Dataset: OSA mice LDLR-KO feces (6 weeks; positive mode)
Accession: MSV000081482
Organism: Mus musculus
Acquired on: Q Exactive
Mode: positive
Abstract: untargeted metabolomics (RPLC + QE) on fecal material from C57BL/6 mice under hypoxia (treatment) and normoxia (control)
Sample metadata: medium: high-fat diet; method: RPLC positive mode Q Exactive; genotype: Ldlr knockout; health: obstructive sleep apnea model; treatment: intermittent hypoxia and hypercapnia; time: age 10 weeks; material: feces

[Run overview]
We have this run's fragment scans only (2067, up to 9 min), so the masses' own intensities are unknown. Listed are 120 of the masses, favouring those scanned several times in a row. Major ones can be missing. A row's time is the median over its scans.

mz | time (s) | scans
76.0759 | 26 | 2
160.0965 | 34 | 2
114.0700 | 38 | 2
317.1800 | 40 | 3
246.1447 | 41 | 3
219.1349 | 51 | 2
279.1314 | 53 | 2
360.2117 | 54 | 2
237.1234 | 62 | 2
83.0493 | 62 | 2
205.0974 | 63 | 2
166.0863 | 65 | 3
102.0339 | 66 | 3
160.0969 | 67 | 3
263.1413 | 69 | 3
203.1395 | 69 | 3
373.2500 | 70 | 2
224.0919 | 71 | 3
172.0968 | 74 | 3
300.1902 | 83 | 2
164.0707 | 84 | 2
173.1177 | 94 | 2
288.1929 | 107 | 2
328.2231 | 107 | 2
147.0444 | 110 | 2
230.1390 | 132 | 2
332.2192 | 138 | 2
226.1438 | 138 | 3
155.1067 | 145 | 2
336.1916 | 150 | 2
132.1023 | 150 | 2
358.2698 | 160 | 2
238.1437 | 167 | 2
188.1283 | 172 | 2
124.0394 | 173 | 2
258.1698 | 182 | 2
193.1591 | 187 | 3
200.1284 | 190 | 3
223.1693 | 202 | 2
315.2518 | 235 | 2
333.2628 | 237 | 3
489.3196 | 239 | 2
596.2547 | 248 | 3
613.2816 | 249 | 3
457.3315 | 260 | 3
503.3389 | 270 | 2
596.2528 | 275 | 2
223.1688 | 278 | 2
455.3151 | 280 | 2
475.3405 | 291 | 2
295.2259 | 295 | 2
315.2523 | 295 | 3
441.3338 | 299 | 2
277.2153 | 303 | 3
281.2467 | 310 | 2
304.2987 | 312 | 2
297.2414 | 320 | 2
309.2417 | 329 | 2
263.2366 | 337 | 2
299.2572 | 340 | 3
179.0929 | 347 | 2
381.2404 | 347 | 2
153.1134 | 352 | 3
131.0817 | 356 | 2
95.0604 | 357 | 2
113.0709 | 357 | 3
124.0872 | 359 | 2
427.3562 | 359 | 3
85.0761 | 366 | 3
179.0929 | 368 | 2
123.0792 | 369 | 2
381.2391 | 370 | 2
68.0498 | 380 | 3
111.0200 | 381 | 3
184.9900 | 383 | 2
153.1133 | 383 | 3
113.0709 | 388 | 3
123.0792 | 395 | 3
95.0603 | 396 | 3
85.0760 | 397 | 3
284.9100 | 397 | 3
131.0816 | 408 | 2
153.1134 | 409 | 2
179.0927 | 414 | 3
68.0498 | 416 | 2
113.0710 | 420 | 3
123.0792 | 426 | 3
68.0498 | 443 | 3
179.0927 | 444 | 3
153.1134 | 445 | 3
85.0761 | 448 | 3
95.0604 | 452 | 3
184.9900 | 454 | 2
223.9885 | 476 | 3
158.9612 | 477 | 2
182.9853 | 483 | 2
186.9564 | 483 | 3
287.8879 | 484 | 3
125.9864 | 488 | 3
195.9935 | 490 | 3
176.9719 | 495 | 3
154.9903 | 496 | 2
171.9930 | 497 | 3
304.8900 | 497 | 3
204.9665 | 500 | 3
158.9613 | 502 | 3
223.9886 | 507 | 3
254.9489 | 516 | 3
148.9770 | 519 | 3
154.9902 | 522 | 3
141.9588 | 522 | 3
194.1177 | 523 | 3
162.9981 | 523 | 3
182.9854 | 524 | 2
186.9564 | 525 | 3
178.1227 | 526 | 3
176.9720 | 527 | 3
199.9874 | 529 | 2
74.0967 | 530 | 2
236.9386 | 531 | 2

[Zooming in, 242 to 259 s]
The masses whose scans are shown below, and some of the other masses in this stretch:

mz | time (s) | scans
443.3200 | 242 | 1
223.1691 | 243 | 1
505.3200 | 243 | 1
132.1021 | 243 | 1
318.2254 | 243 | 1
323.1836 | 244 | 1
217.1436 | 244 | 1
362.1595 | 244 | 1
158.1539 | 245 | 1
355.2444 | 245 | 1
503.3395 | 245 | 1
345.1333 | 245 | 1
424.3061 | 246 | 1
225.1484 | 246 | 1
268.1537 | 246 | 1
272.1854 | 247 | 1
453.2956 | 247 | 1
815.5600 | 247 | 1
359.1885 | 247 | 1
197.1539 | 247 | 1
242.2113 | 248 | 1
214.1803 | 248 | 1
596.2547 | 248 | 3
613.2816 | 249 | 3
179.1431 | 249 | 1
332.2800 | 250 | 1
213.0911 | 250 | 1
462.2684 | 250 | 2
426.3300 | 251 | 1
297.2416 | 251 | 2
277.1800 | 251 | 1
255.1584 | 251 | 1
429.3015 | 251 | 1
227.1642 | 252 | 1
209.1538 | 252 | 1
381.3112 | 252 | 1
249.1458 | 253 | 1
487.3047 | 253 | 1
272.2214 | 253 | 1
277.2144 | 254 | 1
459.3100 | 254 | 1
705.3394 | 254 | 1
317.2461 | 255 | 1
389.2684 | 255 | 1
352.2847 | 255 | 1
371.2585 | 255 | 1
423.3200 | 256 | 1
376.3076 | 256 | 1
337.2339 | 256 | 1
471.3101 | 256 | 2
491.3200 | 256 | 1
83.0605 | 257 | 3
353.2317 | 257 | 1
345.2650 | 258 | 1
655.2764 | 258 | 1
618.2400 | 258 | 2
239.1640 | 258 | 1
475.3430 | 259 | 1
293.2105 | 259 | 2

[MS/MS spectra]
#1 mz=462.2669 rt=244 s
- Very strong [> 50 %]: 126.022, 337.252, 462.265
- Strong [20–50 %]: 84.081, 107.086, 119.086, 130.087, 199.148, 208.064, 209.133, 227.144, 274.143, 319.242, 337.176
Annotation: Tentative composition C26H40NO4S+.
Annotated peaks:
- 84.081 C5H10N+
- 107.086 C8H11+
- 119.086 C9H11+
- 126.022 C2H8NO3S+
- 130.087 C6H12NO2+
- 199.148 C15H19+
- 208.064 C7H14NO4S+
- 209.133 C16H17+
- 227.144 C16H19O+
- 274.143 C16H20NO3+
- 319.242 C24H31+
- 337.252 C24H33O+
- 462.265 precursor

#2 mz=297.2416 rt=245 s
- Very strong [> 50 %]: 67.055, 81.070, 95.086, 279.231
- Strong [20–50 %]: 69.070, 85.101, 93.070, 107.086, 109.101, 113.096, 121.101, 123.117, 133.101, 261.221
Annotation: The ion is C18H33O3+.
Annotated peaks:
- 67.055 C5H7+
- 69.070 C5H9+
- 81.070 C6H9+
- 85.101 C6H13+
- 93.070 C7H9+
- 95.086 C7H11+
- 107.086 C8H11+
- 109.101 C8H13+
- 113.096 C7H13O+
- 123.117 C9H15+
- 133.101 C10H13+
- 261.221 C18H29O+ (2 H2O lost)
- 279.231 C18H31O2+ (H2O lost)

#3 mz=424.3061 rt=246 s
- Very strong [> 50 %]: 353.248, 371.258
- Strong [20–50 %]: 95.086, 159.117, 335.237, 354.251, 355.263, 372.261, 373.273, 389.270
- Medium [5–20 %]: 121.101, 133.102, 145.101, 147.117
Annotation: Likely formula C24H38O5 ([M+NH4]+, ion C24H42NO5+). Likely class: Steroids and steroid derivatives.
Annotated peaks:
- 95.086 C7H11+
- 133.102 C10H13+
- 145.101 C11H13+
- 147.117 C11H15+
- 159.117 C12H15+
- 335.237 C24H31O+
- 353.248 C24H33O2+
- 371.258 C24H35O3+ (2 H2O + NH3 lost)
- 389.270 C24H37O4+ (H2O + NH3 lost)

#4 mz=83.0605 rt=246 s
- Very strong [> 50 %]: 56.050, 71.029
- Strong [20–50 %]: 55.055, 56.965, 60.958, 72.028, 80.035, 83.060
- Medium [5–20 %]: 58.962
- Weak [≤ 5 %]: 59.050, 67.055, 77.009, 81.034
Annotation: The ion is C4H7N2+. This scan alone may not settle the call. Much of the strong signal is not assigned to this ion.

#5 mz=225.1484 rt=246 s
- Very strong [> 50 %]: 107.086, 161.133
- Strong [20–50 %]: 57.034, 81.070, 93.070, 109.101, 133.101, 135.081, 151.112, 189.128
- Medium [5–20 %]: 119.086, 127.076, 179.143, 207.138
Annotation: Likely formula C13H20O3 ([M+H]+, ion C13H21O3+).
Annotated peaks:
- 57.034 C3H5O+
- 81.070 C6H9+
- 93.070 C7H9+
- 107.086 C8H11+
- 109.101 C8H13+
- 119.086 C9H11+
- 127.076 C7H11O2+ (C6H10O lost)
- 133.101 C10H13+ (C3H8O3 lost)
- 135.081 C9H11O+ (C4H10O2 lost)
- 151.112 C10H15O+ (C3H6O2 lost)
- 161.133 C12H17+ (CH2O2 + H2O lost)
- 179.143 C12H19O+ (CH2O2 lost)
- 189.128 C13H17O+ (2 H2O lost)
- 207.138 C13H19O2+ (H2O lost)

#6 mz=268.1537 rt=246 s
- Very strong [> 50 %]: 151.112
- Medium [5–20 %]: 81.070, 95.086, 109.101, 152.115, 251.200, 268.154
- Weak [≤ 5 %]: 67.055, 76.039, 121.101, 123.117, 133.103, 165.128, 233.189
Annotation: Low-mass fragments fit 109.101 C8H13+, 95.086 C7H11+, 81.070 C6H9+. Tentative formulas, best first: C14H22NO4+, score 0.28. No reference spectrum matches.

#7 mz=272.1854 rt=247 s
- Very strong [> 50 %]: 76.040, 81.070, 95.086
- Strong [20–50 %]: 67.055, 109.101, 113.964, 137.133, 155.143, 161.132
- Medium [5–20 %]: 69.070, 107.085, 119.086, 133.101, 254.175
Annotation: A weak lead: FA 12:1;O amide of glycine, C14H25NO4, [M+H]+.
Annotated peaks:
- 67.055 C5H7+
- 69.070 C5H9+
- 76.040 C2H6NO2+
- 81.070 C6H9+
- 95.086 C7H11+
- 107.085 C8H11+
- 109.101 C8H13+
- 119.086 C9H11+
- 133.101 C10H13+
- 137.133 C10H17+
- 155.143 C10H19O+
- 161.132 C12H17+
- 254.175 C14H24NO3+ (H2O lost)

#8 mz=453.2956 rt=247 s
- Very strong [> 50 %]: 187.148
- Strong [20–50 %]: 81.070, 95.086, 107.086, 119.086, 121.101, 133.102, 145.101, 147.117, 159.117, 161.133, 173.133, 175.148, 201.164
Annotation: Tentative composition C29H41O4+. Another ion of the same compound would help confirm this.
Annotated peaks:
- 81.070 C6H9+
- 95.086 C7H11+
- 107.086 C8H11+
- 119.086 C9H11+
- 133.102 C10H13+
- 145.101 C11H13+
- 147.117 C11H15+
- 159.117 C12H15+
- 161.133 C12H17+
- 173.133 C13H17+
- 175.148 C13H19+
- 187.148 C14H19+
- 201.164 C15H21+

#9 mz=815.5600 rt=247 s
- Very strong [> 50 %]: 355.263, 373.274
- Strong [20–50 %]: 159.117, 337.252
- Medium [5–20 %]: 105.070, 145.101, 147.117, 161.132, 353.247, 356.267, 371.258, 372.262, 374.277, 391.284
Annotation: Low-mass fragments fit 161.132 C12H17+, 159.117 C12H15+, 147.117 C11H15+, 145.101 C11H13+, 105.070 C8H9+. Formula: undetermined. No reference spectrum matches.

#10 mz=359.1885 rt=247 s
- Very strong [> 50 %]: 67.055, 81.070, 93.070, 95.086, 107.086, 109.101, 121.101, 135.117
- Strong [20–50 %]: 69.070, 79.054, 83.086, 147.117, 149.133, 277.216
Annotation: Low-mass fragments fit 149.133 C11H17+, 147.117 C11H15+, 135.117 C10H15+, 109.101 C8H13+, 107.086 C8H11+, 95.086 C7H11+, 93.070 C7H9+, 83.086 C6H11+, 81.070 C6H9+, 79.054 C6H7+, 69.070 C5H9+, 67.055 C5H7+. Formula: undetermined. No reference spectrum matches.

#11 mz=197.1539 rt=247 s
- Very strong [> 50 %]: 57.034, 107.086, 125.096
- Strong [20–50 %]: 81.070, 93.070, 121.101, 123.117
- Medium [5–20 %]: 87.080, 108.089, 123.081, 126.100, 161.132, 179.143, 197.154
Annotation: The ion is C12H21O2+.
Annotated peaks:
- 57.034 C3H5O+
- 81.070 C6H9+
- 87.080 C5H11O+
- 93.070 C7H9+
- 107.086 C8H11+ (C4H10O2 lost)
- 123.081 C8H11O+ (C4H10O lost)
- 123.117 C9H15+ (C3H6O2 lost)
- 125.096 C8H13O+ (C4H8O lost)
- 161.132 C12H17+ (2 H2O lost)
- 179.143 C12H19O+ (H2O lost)
- 197.154 precursor

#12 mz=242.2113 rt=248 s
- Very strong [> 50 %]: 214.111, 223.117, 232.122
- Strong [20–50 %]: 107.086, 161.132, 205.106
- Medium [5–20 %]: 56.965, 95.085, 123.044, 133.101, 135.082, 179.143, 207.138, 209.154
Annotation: Tentative composition C14H28NO2+. Much of the strong signal is not assigned to this ion.

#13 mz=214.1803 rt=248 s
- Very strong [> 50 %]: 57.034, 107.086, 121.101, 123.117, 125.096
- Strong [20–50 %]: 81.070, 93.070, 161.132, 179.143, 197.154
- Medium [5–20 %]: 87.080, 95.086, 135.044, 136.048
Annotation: Likely formula C12H20O2 ([M+NH4]+, ion C12H24NO2+).
Annotated peaks:
- 57.034 C3H5O+
- 81.070 C6H9+
- 87.080 C5H11O+
- 93.070 C7H9+
- 95.086 C7H11+
- 107.086 C8H11+
- 123.117 C9H15+ (C3H9NO2 lost)
- 125.096 C8H13O+ (C4H11NO lost)
- 161.132 C12H17+ (2 H2O + NH3 lost)
- 179.143 C12H19O+ (H2O + NH3 lost)
- 197.154 C12H21O2+ (NH3 lost)

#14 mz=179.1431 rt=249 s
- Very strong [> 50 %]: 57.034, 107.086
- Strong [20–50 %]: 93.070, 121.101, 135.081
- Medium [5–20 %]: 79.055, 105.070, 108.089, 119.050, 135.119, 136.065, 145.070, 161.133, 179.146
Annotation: Comes out with scan 13, and together they fit one molecule, C12H20O2, as [M+NH4]+ there and [M+H-H2O]+ here. The ion is then C12H19O+.
Annotated peaks:
- 57.034 C3H5O+
- 79.055 C6H7+
- 93.070 C7H9+ (C5H10O lost)
- 105.070 C8H9+ (C4H10O lost)
- 107.086 C8H11+ (C4H8O lost)
- 135.081 C9H11O+ (C3H8 lost)
- 161.133 C12H17+ (H2O lost)

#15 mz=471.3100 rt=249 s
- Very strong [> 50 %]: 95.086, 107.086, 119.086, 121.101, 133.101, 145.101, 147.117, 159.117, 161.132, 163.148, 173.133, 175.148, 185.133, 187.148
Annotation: Level 3: related to the [M+H]+ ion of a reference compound, CC1(C(=O)O)CCC2(C)CCC3(C)C(=C2C1)CC(=O)C1C2(C)CCC(=O)C(C)(C)C2CCC13C, with +O -CH2 (+1.9793 Da). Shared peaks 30, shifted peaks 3. Likely C29H42O5, observed as [M+H]+. The formula is firmer than the structure.
Annotated peaks:
- 95.086 C7H11+
- 107.086 C8H11+
- 119.086 C9H11+
- 133.101 C10H13+
- 145.101 C11H13+
- 147.117 C11H15+
- 159.117 C12H15+
- 161.132 C12H17+
- 163.148 C12H19+
- 173.133 C13H17+
- 175.148 C13H19+
- 187.148 C14H19+

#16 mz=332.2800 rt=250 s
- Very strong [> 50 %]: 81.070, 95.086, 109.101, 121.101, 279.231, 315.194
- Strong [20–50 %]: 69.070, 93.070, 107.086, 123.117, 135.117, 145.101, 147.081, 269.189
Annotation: A weak lead: FA 18:1;O2, C18H34O4, [M+NH4]+.
Annotated peaks:
- 69.070 C5H9+
- 81.070 C6H9+
- 93.070 C7H9+
- 95.086 C7H11+
- 107.086 C8H11+
- 109.101 C8H13+
- 123.117 C9H15+
- 135.117 C10H15+
- 145.101 C11H13+
- 147.081 C10H11O+
- 279.231 C18H31O2+ (2 H2O + NH3 lost)

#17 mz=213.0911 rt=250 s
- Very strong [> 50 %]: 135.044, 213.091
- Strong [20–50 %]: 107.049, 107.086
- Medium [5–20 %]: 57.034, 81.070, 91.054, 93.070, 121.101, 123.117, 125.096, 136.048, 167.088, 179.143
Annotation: Precursor loses C6H6 to 135.044. Tentative formulas, best first: C14H13O2+, score 0.89. If C14H13O2+: fragment formulas: 135.044 C8H7O2+, 107.049 C7H7O+, 93.070 C7H9+, 91.054 C7H7+, 81.070 C6H9+, 57.034 C3H5O+. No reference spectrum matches.

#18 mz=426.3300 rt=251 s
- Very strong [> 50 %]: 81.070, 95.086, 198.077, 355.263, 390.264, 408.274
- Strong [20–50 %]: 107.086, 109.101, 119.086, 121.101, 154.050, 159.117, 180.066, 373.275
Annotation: Low-mass fragments fit 159.117 C12H15+, 119.086 C9H11+, 109.101 C8H13+, 107.086 C8H11+, 95.086 C7H11+, 81.070 C6H9+. Formula: undetermined. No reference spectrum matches.

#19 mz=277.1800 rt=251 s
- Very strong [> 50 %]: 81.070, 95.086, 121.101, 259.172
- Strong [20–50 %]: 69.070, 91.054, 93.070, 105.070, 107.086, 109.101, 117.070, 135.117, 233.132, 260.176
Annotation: Tentative composition C17H25O3+.
Annotated peaks:
- 69.070 C5H9+
- 81.070 C6H9+
- 91.054 C7H7+
- 93.070 C7H9+
- 95.086 C7H11+
- 105.070 C8H9+
- 107.086 C8H11+
- 109.101 C8H13+
- 117.070 C9H9+
- 135.117 C10H15+

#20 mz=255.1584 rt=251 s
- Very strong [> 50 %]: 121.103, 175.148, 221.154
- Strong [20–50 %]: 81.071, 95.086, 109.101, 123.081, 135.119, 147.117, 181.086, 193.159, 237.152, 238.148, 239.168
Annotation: The ion is C14H23O4+.

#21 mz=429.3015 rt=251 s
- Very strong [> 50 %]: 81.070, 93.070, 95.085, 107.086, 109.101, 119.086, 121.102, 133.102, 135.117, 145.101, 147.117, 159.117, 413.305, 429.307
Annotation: Low-mass fragments fit 159.117 C12H15+, 147.117 C11H15+, 145.101 C11H13+, 135.117 C10H15+, 133.102 C10H13+, 119.086 C9H11+, 109.101 C8H13+, 107.086 C8H11+, 95.085 C7H11+, 93.070 C7H9+, 81.070 C6H9+. Formula: undetermined. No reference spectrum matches.

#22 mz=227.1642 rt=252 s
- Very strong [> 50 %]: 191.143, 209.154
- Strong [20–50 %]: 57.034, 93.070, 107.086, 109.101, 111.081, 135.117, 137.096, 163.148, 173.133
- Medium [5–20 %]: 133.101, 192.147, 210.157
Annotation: Likely formula C13H22O3 ([M+H]+, ion C13H23O3+).
Annotated peaks:
- 57.034 C3H5O+
- 93.070 C7H9+
- 107.086 C8H11+
- 109.101 C8H13+
- 111.081 C7H11O+
- 133.101 C10H13+
- 135.117 C10H15+ (C3H8O3 lost)
- 137.096 C9H13O+ (C4H10O2 lost)
- 163.148 C12H19+ (CH2O2 + H2O lost)
- 173.133 C13H17+ (3 H2O lost)
- 191.143 C13H19O+ (2 H2O lost)
- 209.154 C13H21O2+ (H2O lost)

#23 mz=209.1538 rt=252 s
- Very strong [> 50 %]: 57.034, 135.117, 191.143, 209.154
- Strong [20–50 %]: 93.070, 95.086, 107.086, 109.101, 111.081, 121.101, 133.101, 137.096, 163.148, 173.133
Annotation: Elutes with scan 22, and the two masses fit one molecule, C13H22O3, as [M+H]+ there and [M+H-H2O]+ here. The ion is then C13H21O2+.
Annotated peaks:
- 57.034 C3H5O+
- 93.070 C7H9+
- 95.086 C7H11+
- 107.086 C8H11+
- 109.101 C8H13+
- 111.081 C7H11O+ (C6H10O lost)
- 133.101 C10H13+ (C3H8O2 lost)
- 135.117 C10H15+ (C3H6O2 lost)
- 137.096 C9H13O+ (C4H8O lost)
- 163.148 C12H19+ (CH2O2 lost)
- 173.133 C13H17+ (2 H2O lost)
- 191.143 C13H19O+ (H2O lost)
- 209.154 precursor

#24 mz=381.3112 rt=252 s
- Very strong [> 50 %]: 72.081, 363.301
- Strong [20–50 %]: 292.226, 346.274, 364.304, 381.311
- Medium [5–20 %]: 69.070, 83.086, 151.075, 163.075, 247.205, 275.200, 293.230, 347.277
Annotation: Likely formula C22H40N2O3 ([M+H]+, ion C22H41N2O3+).
Annotated peaks:
- 69.070 C5H9+
- 72.081 C4H10N+
- 83.086 C6H11+
- 151.075 C9H11O2+
- 163.075 C10H11O2+
- 247.205 C17H27O+
- 292.226 C18H30NO2+ (C4H11NO lost)
- 346.274 C22H36NO2+ (H2O + NH3 lost)
- 363.301 C22H39N2O2+ (H2O lost)
- 381.311 precursor

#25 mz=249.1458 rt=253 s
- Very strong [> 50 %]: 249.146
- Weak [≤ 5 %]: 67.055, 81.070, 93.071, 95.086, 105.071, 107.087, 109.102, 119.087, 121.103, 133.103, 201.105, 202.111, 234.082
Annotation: Comes out with scan 22, and the two masses fit one molecule, C13H22O3, as [M+H]+ there and [M+Na]+ here. Without that clue: Low-mass fragments fit 109.102 C8H13+, 107.087 C8H11+, 95.086 C7H11+, 93.071 C7H9+, 81.070 C6H9+, 67.055 C5H7+. Formula: undetermined. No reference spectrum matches.

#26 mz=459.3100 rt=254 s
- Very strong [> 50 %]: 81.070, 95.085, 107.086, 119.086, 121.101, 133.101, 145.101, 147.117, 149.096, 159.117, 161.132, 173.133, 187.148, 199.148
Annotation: Low-mass fragments fit 173.133 C13H17+, 161.132 C12H17+, 159.117 C12H15+, 147.117 C11H15+, 145.101 C11H13+, 133.101 C10H13+, 119.086 C9H11+, 107.086 C8H11+, 95.085 C7H11+, 81.070 C6H9+. Formula: undetermined. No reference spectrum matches.

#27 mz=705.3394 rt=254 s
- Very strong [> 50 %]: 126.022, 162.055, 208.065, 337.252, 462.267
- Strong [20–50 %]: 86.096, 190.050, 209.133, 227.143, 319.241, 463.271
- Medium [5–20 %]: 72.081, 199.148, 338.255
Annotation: Low-mass fragments fit 86.096 C5H12N+, 72.081 C4H10N+. Formula: undetermined. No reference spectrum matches.

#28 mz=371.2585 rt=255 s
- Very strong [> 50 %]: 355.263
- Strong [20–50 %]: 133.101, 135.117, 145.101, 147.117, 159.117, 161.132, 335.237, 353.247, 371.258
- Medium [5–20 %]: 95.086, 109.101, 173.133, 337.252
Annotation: The ion is C24H35O3+. Likely class: Steroids and steroid derivatives. Possibly formed in the source.
Annotated peaks:
- 95.086 C7H11+
- 109.101 C8H13+
- 133.101 C10H13+
- 135.117 C10H15+
- 145.101 C11H13+
- 147.117 C11H15+
- 159.117 C12H15+
- 161.132 C12H17+
- 173.133 C13H17+
- 335.237 C24H31O+ (2 H2O lost)
- 353.247 C24H33O2+ (H2O lost)
- 371.258 precursor

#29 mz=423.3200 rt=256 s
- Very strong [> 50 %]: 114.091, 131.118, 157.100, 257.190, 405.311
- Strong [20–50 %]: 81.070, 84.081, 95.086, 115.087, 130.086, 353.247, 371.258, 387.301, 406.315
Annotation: Likely formula C24H42N2O4 ([M+H]+, ion C24H43N2O4+).
Annotated peaks:
- 81.070 C6H9+
- 84.081 C5H10N+
- 95.086 C7H11+
- 114.091 C6H12NO+
- 115.087 C5H11N2O+
- 130.086 C6H12NO2+
- 131.118 C6H15N2O+
- 387.301 C24H39N2O2+ (2 H2O lost)
- 405.311 C24H41N2O3+ (H2O lost)

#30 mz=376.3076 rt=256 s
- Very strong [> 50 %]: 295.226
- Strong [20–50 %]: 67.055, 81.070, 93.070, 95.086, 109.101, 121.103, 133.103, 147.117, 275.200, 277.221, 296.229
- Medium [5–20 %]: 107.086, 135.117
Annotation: Tentative composition C20H42NO5+. This scan alone may not settle the call.
Annotated peaks:
- 67.055 C5H7+
- 81.070 C6H9+
- 93.070 C7H9+
- 95.086 C7H11+
- 107.086 C8H11+
- 109.101 C8H13+
- 135.117 C10H15+
- 147.117 C11H15+
- 295.226 C18H31O3+

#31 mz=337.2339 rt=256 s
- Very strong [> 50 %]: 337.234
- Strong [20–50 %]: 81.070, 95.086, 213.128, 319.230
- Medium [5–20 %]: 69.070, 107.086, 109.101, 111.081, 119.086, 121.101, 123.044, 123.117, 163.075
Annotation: Low-mass fragments fit 123.117 C9H15+, 119.086 C9H11+, 109.101 C8H13+, 107.086 C8H11+, 95.086 C7H11+, 81.070 C6H9+, 69.070 C5H9+. Formula: undetermined. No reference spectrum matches.

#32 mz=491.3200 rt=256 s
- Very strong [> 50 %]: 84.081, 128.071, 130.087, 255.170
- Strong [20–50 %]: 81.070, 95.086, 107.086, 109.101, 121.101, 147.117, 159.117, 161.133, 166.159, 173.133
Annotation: Low-mass fragments fit 173.133 C13H17+, 166.159 C11H20N+, 161.133 C12H17+, 159.117 C12H15+, 147.117 C11H15+, 109.101 C8H13+, 107.086 C8H11+, 95.086 C7H11+, 84.081 C5H10N+, 81.070 C6H9+. Formula: undetermined. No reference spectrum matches.

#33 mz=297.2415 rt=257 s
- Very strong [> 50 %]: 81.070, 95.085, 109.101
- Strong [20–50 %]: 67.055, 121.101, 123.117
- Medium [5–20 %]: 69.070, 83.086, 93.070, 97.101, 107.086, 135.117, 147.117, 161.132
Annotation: Comes out with scan 16, and the two masses fit one molecule, C18H34O4, as [M+NH4]+ there and [M+H-H2O]+ here. A weak lead: FA 18:1;O2, C18H34O4, [M+H-H2O]+.
Annotated peaks:
- 67.055 C5H7+
- 69.070 C5H9+
- 81.070 C6H9+
- 83.086 C6H11+
- 93.070 C7H9+
- 95.085 C7H11+
- 97.101 C7H13+
- 107.086 C8H11+
- 109.101 C8H13+
- 123.117 C9H15+
- 135.117 C10H15+
- 147.117 C11H15+
- 161.132 C12H17+

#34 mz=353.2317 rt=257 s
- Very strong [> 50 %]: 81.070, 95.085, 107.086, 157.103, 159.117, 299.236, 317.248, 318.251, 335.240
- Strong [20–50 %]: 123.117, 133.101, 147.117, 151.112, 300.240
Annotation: Low-mass fragments fit 159.117 C12H15+, 147.117 C11H15+, 133.101 C10H13+, 123.117 C9H15+, 107.086 C8H11+, 95.085 C7H11+, 81.070 C6H9+. Formula: undetermined. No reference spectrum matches.

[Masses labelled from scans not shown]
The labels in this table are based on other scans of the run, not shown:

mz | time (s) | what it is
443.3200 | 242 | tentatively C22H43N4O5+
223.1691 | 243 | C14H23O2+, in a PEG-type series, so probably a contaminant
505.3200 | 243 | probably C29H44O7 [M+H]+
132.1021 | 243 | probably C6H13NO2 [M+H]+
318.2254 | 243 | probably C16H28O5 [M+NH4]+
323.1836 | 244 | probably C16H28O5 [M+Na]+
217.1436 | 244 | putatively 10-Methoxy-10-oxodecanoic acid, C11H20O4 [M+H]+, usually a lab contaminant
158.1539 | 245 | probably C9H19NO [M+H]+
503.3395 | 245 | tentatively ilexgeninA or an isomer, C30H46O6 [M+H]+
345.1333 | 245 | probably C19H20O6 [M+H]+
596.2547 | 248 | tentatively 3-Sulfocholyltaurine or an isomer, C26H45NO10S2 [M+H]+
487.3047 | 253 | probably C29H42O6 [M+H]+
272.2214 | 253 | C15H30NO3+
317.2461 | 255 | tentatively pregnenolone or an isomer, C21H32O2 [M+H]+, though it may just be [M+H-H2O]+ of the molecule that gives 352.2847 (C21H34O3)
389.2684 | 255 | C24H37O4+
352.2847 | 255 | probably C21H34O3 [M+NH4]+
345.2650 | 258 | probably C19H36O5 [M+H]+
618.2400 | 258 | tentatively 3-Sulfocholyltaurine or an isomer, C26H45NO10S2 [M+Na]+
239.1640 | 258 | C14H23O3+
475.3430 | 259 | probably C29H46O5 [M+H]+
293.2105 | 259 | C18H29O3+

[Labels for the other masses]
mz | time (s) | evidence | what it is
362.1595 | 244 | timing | probably [M+NH4]+ of the molecule that gives 345.1333 (C19H20O6)
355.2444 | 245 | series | likely an ethoxylated polymer, one of a series 44.026 Da apart in neutral mass
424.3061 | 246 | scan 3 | probably C24H38O5 [M+NH4]+
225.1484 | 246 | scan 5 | probably C13H20O3 [M+H]+
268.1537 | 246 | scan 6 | unlabelled
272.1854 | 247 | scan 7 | tentatively FA 12:1;O amide of glycine, C14H25NO4 [M+H]+
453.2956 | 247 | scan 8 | tentatively C29H41O4+
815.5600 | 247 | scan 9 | unlabelled
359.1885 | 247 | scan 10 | unlabelled
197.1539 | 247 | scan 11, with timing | probably [M+H]+ of the molecule that gives 214.1803 (C12H20O2)
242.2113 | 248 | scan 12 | tentatively C14H28NO2+ (the spectrum may be mixed)
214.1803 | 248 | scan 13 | probably C12H20O2 [M+NH4]+
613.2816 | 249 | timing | probably [M+NH4]+ of the molecule that gives 596.2547 (tentatively 3-Sulfocholyltaurine or an isomer)
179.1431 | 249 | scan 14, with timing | probably [M+H-H2O]+ of the molecule that gives 214.1803 (C12H20O2)
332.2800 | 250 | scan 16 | tentatively FA 18:1;O2, C18H34O4 [M+NH4]+
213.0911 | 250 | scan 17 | unlabelled
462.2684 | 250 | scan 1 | tentatively C26H40NO4S+
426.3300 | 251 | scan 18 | unlabelled
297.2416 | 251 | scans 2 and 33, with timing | probably [M+H-H2O]+ of the molecule that gives 332.2800 (tentatively FA 18:1;O2)
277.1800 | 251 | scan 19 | tentatively C17H25O3+
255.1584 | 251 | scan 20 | probably C14H23O4+
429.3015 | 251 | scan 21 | unlabelled
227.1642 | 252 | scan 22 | probably C13H22O3 [M+H]+
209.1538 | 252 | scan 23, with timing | probably [M+H-H2O]+ of the molecule that gives 227.1642 (C13H22O3)
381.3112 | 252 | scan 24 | probably C22H40N2O3 [M+H]+
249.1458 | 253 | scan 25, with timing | probably [M+Na]+ of the molecule that gives 227.1642 (C13H22O3)
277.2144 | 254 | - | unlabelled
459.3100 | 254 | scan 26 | unlabelled
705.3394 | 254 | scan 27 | unlabelled
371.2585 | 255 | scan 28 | C24H35O3+
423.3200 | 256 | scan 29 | probably C24H42N2O4 [M+H]+
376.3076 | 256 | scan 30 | tentatively C20H42NO5+
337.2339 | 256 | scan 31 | unlabelled
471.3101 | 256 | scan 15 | probably C29H42O5 [M+H]+
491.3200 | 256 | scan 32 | unlabelled
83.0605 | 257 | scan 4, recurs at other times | probably C4H7N2+ (the spectrum may be mixed) (perhaps background, or a peak's tail)
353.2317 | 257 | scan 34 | unlabelled
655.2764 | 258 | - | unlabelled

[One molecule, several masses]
- At 245 s, 2 masses probably come from one molecule, C19H20O6: 345.1333 [M+H]+ and 362.1595 [M+NH4]+.
- At 248 s, 3 masses probably come from one molecule, C12H20O2: 214.1803 [M+NH4]+, 197.1539 [M+H]+ and 179.1431 [M+H-H2O]+.
- At 248 s, 2 masses probably come from one molecule, tentatively 3-Sulfocholyltaurine or an isomer (C26H45NO10S2): 596.2547 [M+H]+ and 613.2816 [M+NH4]+.
- At 250 s, 2 masses probably come from one molecule, tentatively FA 18:1;O2 (C18H34O4): 332.2800 [M+NH4]+ and 297.2416 [M+H-H2O]+.
- At 252 s, 3 masses probably come from one molecule, C13H22O3: 227.1642 [M+H]+, 249.1458 [M+Na]+ and 209.1538 [M+H-H2O]+.